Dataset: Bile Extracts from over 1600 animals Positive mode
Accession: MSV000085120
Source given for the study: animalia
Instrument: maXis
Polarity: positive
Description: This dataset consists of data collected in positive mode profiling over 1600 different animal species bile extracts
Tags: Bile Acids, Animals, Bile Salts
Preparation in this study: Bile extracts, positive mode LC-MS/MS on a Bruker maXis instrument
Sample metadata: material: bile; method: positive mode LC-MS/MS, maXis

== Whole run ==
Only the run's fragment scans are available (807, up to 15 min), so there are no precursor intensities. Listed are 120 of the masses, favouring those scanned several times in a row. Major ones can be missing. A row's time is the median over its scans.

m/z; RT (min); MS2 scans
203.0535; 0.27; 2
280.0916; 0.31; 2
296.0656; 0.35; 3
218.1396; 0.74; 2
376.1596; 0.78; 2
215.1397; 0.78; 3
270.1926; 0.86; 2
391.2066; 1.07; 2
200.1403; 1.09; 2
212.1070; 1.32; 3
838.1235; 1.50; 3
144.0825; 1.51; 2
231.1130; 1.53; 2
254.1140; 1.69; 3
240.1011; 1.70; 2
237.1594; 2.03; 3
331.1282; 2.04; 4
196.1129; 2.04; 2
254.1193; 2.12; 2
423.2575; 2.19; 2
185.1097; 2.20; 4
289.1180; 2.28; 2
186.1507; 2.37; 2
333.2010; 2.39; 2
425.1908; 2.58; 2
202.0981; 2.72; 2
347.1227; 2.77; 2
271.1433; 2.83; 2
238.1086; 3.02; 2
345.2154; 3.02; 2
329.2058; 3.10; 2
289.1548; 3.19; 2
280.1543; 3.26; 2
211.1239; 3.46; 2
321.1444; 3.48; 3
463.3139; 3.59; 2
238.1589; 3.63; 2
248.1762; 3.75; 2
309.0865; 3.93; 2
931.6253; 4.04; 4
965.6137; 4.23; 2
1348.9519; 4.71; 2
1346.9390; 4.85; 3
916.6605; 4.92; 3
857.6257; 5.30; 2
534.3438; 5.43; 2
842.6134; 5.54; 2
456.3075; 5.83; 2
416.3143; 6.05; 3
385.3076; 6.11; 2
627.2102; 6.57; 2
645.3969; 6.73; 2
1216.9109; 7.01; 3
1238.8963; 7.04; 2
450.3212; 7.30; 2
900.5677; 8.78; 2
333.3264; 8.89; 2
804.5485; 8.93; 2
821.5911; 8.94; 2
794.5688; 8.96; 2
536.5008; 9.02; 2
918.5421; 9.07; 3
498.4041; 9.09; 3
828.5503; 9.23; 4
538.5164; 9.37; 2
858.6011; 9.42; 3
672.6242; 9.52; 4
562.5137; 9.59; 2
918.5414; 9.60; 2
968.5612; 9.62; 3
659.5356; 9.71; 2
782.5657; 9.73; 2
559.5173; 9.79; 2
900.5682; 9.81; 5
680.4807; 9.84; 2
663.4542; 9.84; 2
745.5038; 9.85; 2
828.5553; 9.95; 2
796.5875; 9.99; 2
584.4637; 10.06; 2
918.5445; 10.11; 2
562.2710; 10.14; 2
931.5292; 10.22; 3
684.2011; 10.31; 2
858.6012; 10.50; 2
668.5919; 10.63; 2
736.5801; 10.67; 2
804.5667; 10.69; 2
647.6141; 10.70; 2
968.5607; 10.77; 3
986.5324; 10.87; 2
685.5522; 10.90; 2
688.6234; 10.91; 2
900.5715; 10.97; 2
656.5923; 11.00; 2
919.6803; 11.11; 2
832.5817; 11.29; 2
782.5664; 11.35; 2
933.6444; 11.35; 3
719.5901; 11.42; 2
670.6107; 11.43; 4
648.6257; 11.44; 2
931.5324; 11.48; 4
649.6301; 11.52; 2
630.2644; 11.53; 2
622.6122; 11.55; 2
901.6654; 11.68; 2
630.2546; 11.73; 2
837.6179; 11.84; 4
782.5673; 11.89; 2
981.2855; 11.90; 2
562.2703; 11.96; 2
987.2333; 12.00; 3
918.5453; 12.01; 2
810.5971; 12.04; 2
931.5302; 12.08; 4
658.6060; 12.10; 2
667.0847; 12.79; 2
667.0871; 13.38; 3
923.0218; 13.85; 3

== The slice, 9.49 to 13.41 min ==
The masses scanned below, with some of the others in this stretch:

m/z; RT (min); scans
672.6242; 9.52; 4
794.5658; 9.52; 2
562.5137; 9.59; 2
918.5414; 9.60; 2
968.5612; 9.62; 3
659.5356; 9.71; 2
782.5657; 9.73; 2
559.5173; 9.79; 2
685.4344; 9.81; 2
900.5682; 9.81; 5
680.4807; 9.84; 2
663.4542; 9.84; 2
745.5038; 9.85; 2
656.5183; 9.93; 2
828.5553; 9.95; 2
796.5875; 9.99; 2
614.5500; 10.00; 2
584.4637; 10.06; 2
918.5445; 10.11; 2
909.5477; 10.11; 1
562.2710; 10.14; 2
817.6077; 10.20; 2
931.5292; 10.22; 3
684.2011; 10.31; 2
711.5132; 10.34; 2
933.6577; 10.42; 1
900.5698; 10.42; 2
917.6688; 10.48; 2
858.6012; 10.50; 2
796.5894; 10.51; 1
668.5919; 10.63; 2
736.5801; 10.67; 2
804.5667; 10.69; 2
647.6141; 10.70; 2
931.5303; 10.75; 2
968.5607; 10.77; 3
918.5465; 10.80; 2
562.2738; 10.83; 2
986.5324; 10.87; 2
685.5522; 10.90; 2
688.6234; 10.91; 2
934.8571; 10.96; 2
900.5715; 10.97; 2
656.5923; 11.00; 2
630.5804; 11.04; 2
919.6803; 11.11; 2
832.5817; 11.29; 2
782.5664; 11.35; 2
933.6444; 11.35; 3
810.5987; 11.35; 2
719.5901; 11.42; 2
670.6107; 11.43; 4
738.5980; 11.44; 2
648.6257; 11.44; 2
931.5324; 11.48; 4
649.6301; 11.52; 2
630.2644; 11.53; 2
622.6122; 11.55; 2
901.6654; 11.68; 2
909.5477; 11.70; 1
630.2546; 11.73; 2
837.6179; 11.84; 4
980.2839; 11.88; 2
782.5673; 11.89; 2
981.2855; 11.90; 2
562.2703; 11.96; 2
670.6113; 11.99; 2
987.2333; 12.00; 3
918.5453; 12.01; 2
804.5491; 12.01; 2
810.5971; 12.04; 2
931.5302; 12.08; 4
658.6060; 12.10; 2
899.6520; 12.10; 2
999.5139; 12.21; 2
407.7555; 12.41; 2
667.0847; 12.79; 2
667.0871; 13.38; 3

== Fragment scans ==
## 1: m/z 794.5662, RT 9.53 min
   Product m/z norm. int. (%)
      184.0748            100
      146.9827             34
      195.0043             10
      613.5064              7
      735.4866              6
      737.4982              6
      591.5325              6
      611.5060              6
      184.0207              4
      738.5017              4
C45H81NO8P+; most likely C45H80NO8P as [M+H]+. No structure assigned. Class: Glycerophospholipids.
Annotated peaks: 184.0748 C5H15NO4P+

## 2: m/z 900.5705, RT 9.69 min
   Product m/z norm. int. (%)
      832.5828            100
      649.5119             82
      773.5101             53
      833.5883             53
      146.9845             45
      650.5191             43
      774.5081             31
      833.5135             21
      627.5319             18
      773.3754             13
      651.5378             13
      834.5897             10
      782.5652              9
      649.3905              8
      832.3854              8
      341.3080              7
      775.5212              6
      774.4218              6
Tentative composition C49H84NNaO10P+. This ion alone may not settle the call.
Annotated peaks: 146.9845 C4H4O4P+; 341.3080 C21H41O3+

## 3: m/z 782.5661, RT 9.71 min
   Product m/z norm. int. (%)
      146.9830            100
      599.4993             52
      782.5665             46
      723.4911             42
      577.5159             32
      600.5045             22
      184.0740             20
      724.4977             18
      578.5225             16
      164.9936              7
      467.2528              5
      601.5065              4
The ion is C42H82NNaO8P+.
Annotated peaks: 146.9830 C2H5NaO4P+; 164.9936 C2H7NaO5P+; 467.2528 C23H41NaO6P+; 723.4911 C39H73NaO8P+; 724.4977 C38H72NNaO8P+; 782.5665 C42H82NNaO8P+ (precursor)

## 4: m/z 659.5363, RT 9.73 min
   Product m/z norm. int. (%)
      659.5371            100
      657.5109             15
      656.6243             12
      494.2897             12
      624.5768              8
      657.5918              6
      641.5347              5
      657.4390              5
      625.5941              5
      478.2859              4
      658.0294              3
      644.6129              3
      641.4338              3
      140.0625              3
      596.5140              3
Tentative composition C40H76KO4+. This ion alone may not settle the call.

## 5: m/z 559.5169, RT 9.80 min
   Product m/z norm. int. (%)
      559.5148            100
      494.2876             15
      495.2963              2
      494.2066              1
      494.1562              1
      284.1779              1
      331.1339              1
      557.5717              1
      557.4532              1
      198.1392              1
Likely inorganic or metal-containing ion. A better scan would help confirm this.

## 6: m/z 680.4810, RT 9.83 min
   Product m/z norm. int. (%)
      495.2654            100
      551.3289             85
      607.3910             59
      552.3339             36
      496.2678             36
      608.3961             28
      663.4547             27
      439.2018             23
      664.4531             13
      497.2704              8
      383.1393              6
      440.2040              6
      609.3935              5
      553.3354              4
Tentative composition C42H67NO4P+.
Annotated peaks: 383.1393 C22H24O4P+; 439.2018 C26H32O4P+; 495.2654 C30H40O4P+; 551.3289 C34H48O4P+; 607.3910 C38H56O4P+; 663.4547 C42H64O4P+; 664.4531 C41H63NO4P+

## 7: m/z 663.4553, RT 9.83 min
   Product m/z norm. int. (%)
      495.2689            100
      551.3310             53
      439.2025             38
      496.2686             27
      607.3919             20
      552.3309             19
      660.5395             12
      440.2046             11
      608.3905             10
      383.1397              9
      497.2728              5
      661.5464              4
Tris(2,4-di-tert-butylphenyl)phosphate, C42H63O4P, [M+H]+, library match (level 2). SMILES CC(C)(C)c1ccc(OP(=O)(Oc2ccc(C(C)(C)C)cc2C(C)(C)C)Oc2ccc(C(C)(C)C)cc2C(C)(C)C)c(C(C)(C)C)c1.
Annotated peaks: 383.1397 C22H24O4P+; 439.2025 C26H32O4P+; 495.2689 C30H40O4P+; 551.3310 C34H48O4P+; 607.3919 C38H56O4P+

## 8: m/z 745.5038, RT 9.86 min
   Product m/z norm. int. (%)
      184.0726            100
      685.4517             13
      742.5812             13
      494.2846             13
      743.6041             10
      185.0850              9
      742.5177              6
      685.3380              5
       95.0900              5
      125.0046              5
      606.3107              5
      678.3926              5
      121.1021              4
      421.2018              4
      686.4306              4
Tentative composition C39H74N2O9P+. A better scan would help confirm this.
Annotated peaks: 121.1021 C9H13+; 184.0726 C5H15NO4P+; 421.2018 C19H34O8P+; 685.4517 C37H66O9P+

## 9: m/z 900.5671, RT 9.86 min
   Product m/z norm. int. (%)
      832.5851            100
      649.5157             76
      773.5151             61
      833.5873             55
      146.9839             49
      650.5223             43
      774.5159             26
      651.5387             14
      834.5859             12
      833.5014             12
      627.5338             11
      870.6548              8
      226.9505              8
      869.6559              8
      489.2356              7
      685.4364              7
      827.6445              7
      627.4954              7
Tentative composition C49H84NNaO10P+. This ion alone may not settle the call.
Annotated peaks: 146.9839 C4H4O4P+

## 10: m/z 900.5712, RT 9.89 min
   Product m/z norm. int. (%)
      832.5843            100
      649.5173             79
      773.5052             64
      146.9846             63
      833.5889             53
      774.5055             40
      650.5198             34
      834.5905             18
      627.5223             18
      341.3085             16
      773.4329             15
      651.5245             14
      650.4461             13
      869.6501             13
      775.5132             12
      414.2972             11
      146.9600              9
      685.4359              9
Tentative composition C49H84NNaO10P+. This ion alone may not settle the call.
Annotated peaks: 146.9846 C4H4O4P+; 341.3085 C21H41O3+

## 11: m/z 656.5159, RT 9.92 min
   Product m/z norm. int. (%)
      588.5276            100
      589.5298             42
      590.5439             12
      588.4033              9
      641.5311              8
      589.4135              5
Likely inorganic or metal-containing ion.

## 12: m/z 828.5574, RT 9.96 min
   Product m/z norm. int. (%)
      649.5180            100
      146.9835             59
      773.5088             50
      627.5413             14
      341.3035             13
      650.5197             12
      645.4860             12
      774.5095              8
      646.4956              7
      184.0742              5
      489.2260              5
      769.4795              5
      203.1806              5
Tentative composition C46H80NNaO8P+.
Annotated peaks: 146.9835 C2H5NaO4P+; 203.1806 C15H23+; 627.5413 C41H71O4+; 769.4795 C43H71NaO8P+

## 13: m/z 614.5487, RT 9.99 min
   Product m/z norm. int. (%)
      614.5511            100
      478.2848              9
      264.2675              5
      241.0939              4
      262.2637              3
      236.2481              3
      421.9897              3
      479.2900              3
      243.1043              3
The ion is C38H73NNaO3+. This ion alone may not settle the call.

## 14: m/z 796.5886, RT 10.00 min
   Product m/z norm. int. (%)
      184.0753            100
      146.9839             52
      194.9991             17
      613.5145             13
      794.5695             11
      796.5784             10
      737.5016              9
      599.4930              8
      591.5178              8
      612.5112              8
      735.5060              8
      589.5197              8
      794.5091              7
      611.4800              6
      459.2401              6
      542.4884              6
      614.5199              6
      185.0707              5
C45H83NO8P+; most likely C45H82NO8P as [M+H]+. No structure assigned.
Annotated peaks: 146.9839 C4H4O4P+; 589.5197 C38H69O4+; 611.4800 C36H68O5P+; 612.5112 C36H71NO4P+

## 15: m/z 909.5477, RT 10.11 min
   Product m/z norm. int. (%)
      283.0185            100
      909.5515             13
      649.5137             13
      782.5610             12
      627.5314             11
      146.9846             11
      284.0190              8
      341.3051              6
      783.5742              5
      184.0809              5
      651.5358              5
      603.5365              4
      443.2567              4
Tentatively the lipid PI 38:4 (C47H83O13P, [M+Na]+).
Annotated peaks: 146.9846 C4H4O4P+; 341.3051 C21H41O3+; 909.5515 C47H83NaO13P+ (precursor)

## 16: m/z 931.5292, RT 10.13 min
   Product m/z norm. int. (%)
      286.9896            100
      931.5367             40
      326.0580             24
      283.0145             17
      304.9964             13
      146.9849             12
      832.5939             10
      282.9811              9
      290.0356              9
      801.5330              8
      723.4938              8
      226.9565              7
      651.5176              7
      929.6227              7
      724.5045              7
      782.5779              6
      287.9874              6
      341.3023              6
Tentative composition C49H81NaO13P+.

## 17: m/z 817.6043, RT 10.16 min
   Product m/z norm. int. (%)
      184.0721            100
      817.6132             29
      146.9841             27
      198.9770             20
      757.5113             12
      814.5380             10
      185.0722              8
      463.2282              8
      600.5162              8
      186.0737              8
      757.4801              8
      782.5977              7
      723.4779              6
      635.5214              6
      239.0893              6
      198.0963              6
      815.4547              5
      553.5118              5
Tentative composition C44H86N2O9P+.

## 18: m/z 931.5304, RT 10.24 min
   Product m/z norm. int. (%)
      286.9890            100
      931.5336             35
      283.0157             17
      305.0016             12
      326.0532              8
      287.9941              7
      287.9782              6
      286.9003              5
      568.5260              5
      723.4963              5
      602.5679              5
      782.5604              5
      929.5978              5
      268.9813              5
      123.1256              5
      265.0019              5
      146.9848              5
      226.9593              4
Tentative composition C49H81NaO13P+.

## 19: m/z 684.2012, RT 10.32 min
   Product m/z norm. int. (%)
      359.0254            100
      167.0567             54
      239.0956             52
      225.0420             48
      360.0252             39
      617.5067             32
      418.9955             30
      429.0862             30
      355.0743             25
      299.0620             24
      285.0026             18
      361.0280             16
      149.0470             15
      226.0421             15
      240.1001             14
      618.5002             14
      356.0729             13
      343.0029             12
Likely siloxane background ion.

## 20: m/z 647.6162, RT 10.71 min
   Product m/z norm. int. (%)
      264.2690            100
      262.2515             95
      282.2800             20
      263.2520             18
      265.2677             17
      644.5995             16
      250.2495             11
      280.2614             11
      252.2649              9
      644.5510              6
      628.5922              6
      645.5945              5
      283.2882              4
The ion is C42H80NO3+. The selected precursor is its M+1 isotope peak.

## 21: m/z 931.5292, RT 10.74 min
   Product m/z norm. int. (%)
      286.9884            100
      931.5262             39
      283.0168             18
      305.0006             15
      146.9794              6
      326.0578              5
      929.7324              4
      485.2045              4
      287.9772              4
C49H81NaO13P+; most likely C49H81O13P as [M+Na]+. No structure assigned.

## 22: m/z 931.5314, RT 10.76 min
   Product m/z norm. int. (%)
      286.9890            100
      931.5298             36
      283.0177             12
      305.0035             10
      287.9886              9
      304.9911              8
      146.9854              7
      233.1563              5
Tentative composition C49H81NaO13P+.

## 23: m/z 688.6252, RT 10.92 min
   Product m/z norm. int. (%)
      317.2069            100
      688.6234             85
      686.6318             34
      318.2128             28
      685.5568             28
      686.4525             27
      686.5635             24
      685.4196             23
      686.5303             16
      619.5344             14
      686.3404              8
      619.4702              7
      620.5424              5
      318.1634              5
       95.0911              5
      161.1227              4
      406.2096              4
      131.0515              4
Tentative composition C42H83NNaO4+. This ion alone may not settle the call.

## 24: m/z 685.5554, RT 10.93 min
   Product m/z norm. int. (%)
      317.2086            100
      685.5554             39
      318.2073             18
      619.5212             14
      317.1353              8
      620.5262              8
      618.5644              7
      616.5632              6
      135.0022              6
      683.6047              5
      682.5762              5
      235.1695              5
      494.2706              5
C45H74NaO3+; most likely C45H74O3 as [M+Na]+. No structure assigned. A better scan would help confirm this.
Annotated peaks: 317.2086 C18H30NaO3+; 685.5554 C45H74NaO3+ (precursor)

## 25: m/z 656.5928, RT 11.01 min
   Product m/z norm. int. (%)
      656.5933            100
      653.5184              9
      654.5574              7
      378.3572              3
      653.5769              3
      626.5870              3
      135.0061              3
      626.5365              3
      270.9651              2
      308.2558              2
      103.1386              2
The ion is C41H79NNaO3+. This ion alone may not settle the call.

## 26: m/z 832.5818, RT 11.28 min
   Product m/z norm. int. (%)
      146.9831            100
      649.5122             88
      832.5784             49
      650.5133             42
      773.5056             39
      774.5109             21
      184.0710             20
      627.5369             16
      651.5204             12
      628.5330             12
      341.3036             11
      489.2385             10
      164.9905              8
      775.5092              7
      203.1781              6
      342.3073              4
Tentative composition C46H84NNaO8P+. Class: Glycerophospholipids. A better scan would help confirm this.
Annotated peaks: 146.9831 C2H5NaO4P+; 489.2385 C25H39NaO6P+; 774.5109 C42H74NNaO8P+; 832.5784 C46H84NNaO8P+ (precursor)

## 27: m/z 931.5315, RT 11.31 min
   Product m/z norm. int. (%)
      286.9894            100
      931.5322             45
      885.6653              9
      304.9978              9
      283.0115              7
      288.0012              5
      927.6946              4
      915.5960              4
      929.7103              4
Tentative composition C49H81NaO13P+. A better scan would help confirm this.

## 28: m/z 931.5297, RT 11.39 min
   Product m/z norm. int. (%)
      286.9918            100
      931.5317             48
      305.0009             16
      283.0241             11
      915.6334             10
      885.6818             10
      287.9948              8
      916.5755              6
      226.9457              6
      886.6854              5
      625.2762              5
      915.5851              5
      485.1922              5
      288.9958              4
C49H81NaO13P+; most likely C49H81O13P as [M+Na]+. No structure assigned.

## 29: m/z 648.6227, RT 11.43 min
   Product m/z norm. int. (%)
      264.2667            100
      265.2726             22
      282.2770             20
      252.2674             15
Tentative composition C42H82NO3+. A better scan would help confirm this.

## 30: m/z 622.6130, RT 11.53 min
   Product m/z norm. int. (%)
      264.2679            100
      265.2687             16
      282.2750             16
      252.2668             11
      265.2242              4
Tentatively the lipid Cer 40:1;O2 (C40H79NO3, [M+H]+). A better scan would help confirm this.
Annotated peaks: 264.2679 C18H34N+

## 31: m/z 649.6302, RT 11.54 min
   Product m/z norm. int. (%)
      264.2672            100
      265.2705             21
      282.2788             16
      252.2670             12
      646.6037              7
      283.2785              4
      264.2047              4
The ion is C42H82NO3+. The selected precursor is its M+1 isotope peak.

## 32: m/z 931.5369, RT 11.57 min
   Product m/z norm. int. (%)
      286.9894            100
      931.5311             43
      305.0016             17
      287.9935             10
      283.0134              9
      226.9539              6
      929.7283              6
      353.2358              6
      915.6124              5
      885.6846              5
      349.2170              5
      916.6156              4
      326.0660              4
Tentative composition C49H81NaO13P+. A better scan would help confirm this.

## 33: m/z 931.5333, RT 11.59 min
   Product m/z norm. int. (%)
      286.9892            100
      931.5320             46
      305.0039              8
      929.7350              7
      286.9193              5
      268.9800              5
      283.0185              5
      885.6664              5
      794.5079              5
Tentative composition C49H81NaO13P+.

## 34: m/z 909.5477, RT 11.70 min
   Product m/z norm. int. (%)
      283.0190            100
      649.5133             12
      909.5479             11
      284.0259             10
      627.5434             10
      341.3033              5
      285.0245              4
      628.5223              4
C47H83NaO13P+; most likely C47H83O13P as [M+Na]+. No structure assigned.
Annotated peaks: 627.5434 C36H77NaO4P+; 909.5479 C47H83NaO13P+ (precursor)

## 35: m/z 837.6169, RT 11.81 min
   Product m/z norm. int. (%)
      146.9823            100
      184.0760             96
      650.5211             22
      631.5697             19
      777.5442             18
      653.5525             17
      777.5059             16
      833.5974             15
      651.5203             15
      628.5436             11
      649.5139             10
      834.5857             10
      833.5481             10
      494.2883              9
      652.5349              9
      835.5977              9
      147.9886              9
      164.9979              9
Tentative composition C47H86N2O8P+. A better scan would help confirm this.
Annotated peaks: 184.0760 C12H10NO+; 494.2883 C23H45NO8P+; 777.5442 C45H78O8P+

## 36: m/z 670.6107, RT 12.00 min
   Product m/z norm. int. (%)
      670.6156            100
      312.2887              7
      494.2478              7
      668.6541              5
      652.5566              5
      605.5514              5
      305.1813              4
Tentative composition C42H81NNaO3+. This ion alone may not settle the call.

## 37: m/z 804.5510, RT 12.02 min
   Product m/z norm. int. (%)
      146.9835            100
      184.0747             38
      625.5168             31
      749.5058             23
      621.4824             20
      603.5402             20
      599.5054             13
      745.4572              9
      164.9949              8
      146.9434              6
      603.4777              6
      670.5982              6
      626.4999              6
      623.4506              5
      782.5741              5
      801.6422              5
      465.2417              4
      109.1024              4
Tentative composition C44H80NNaO8P+.
Annotated peaks: 109.1024 C8H13+

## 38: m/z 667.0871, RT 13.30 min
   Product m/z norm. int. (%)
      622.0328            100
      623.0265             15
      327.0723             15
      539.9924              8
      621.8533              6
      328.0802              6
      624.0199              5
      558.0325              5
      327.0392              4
Mass differences fit C2H7N to 622.0328. No confident formula. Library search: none.

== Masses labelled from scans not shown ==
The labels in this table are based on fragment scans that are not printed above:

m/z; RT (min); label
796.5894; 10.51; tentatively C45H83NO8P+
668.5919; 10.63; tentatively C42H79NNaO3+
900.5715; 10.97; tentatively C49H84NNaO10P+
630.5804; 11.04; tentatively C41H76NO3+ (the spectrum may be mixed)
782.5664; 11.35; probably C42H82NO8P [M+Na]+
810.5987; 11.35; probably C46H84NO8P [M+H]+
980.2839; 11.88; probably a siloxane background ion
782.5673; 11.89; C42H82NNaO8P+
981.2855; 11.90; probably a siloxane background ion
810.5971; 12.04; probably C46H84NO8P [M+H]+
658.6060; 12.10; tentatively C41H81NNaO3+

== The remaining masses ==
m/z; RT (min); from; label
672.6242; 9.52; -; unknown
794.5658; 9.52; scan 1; probably C45H80NO8P [M+H]+
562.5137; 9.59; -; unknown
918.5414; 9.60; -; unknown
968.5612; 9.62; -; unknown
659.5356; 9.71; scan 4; tentatively C40H76KO4+
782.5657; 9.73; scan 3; C42H82NNaO8P+
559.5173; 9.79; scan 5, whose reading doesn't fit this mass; unknown
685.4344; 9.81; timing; probably [M+Na]+ of the molecule that gives 663.4542 (putatively Tris(2,4-di-tert-butylphenyl)phosphate), usually a lab contaminant
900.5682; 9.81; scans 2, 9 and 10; tentatively C49H84NNaO10P+
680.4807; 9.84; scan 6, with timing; probably [M+NH4]+ of the molecule that gives 663.4542 (putatively Tris(2,4-di-tert-butylphenyl)phosphate), usually a lab contaminant
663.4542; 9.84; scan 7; putatively Tris(2,4-di-tert-butylphenyl)phosphate, C42H63O4P [M+H]+, usually a lab contaminant
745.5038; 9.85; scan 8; tentatively C39H74N2O9P+
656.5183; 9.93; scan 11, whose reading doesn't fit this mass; unknown
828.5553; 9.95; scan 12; tentatively C46H80NNaO8P+
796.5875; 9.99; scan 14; probably C45H82NO8P [M+H]+
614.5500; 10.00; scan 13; probably C38H73NNaO3+
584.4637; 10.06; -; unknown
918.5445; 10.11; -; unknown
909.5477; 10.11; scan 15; tentatively PI 38:4, C47H83O13P [M+Na]+
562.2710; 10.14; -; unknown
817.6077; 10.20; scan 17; tentatively C44H86N2O9P+
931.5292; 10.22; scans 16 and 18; tentatively C49H81NaO13P+
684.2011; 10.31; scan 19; probably a siloxane background ion
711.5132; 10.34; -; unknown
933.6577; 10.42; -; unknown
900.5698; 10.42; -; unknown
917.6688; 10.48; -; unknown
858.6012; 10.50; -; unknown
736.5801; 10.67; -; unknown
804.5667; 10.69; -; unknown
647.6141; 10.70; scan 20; perhaps an isotope peak of C42H80NO3+
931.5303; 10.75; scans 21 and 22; probably C49H81O13P [M+Na]+
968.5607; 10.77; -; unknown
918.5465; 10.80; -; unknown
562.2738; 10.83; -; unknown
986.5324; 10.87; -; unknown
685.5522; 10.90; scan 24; probably C45H74O3 [M+Na]+
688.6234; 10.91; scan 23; tentatively C42H83NNaO4+
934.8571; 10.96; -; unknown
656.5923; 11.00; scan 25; probably C41H79NNaO3+
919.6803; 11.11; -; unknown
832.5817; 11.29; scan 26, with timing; probably [M+Na]+ of the molecule that gives 810.5987 (C46H84NO8P)
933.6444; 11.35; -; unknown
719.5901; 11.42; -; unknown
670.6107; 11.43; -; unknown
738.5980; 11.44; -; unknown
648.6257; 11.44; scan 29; tentatively C42H82NO3+
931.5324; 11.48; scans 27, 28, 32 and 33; probably C49H81O13P [M+Na]+
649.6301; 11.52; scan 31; perhaps an isotope peak of C42H82NO3+
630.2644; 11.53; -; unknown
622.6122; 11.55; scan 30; tentatively Cer 40:1;O2, C40H79NO3 [M+H]+
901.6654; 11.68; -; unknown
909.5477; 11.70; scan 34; probably C47H83O13P [M+Na]+
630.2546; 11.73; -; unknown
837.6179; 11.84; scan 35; tentatively C47H86N2O8P+
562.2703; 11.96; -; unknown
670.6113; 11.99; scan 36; tentatively C42H81NNaO3+
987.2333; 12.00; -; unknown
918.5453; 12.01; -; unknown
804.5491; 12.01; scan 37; tentatively C44H80NNaO8P+
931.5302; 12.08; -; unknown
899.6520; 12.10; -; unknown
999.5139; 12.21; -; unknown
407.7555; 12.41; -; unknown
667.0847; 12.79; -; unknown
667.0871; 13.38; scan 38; unknown

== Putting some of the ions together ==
- At 9.84 min, 3 masses probably come from one molecule, putatively Tris(2,4-di-tert-butylphenyl)phosphate (C42H63O4P), usually a lab contaminant: 663.4542 [M+H]+, 685.4344 [M+Na]+ and 680.4807 [M+NH4]+.
- At 11.35 min, 2 masses probably come from one molecule, C46H84NO8P: 810.5987 [M+H]+ and 832.5817 [M+Na]+.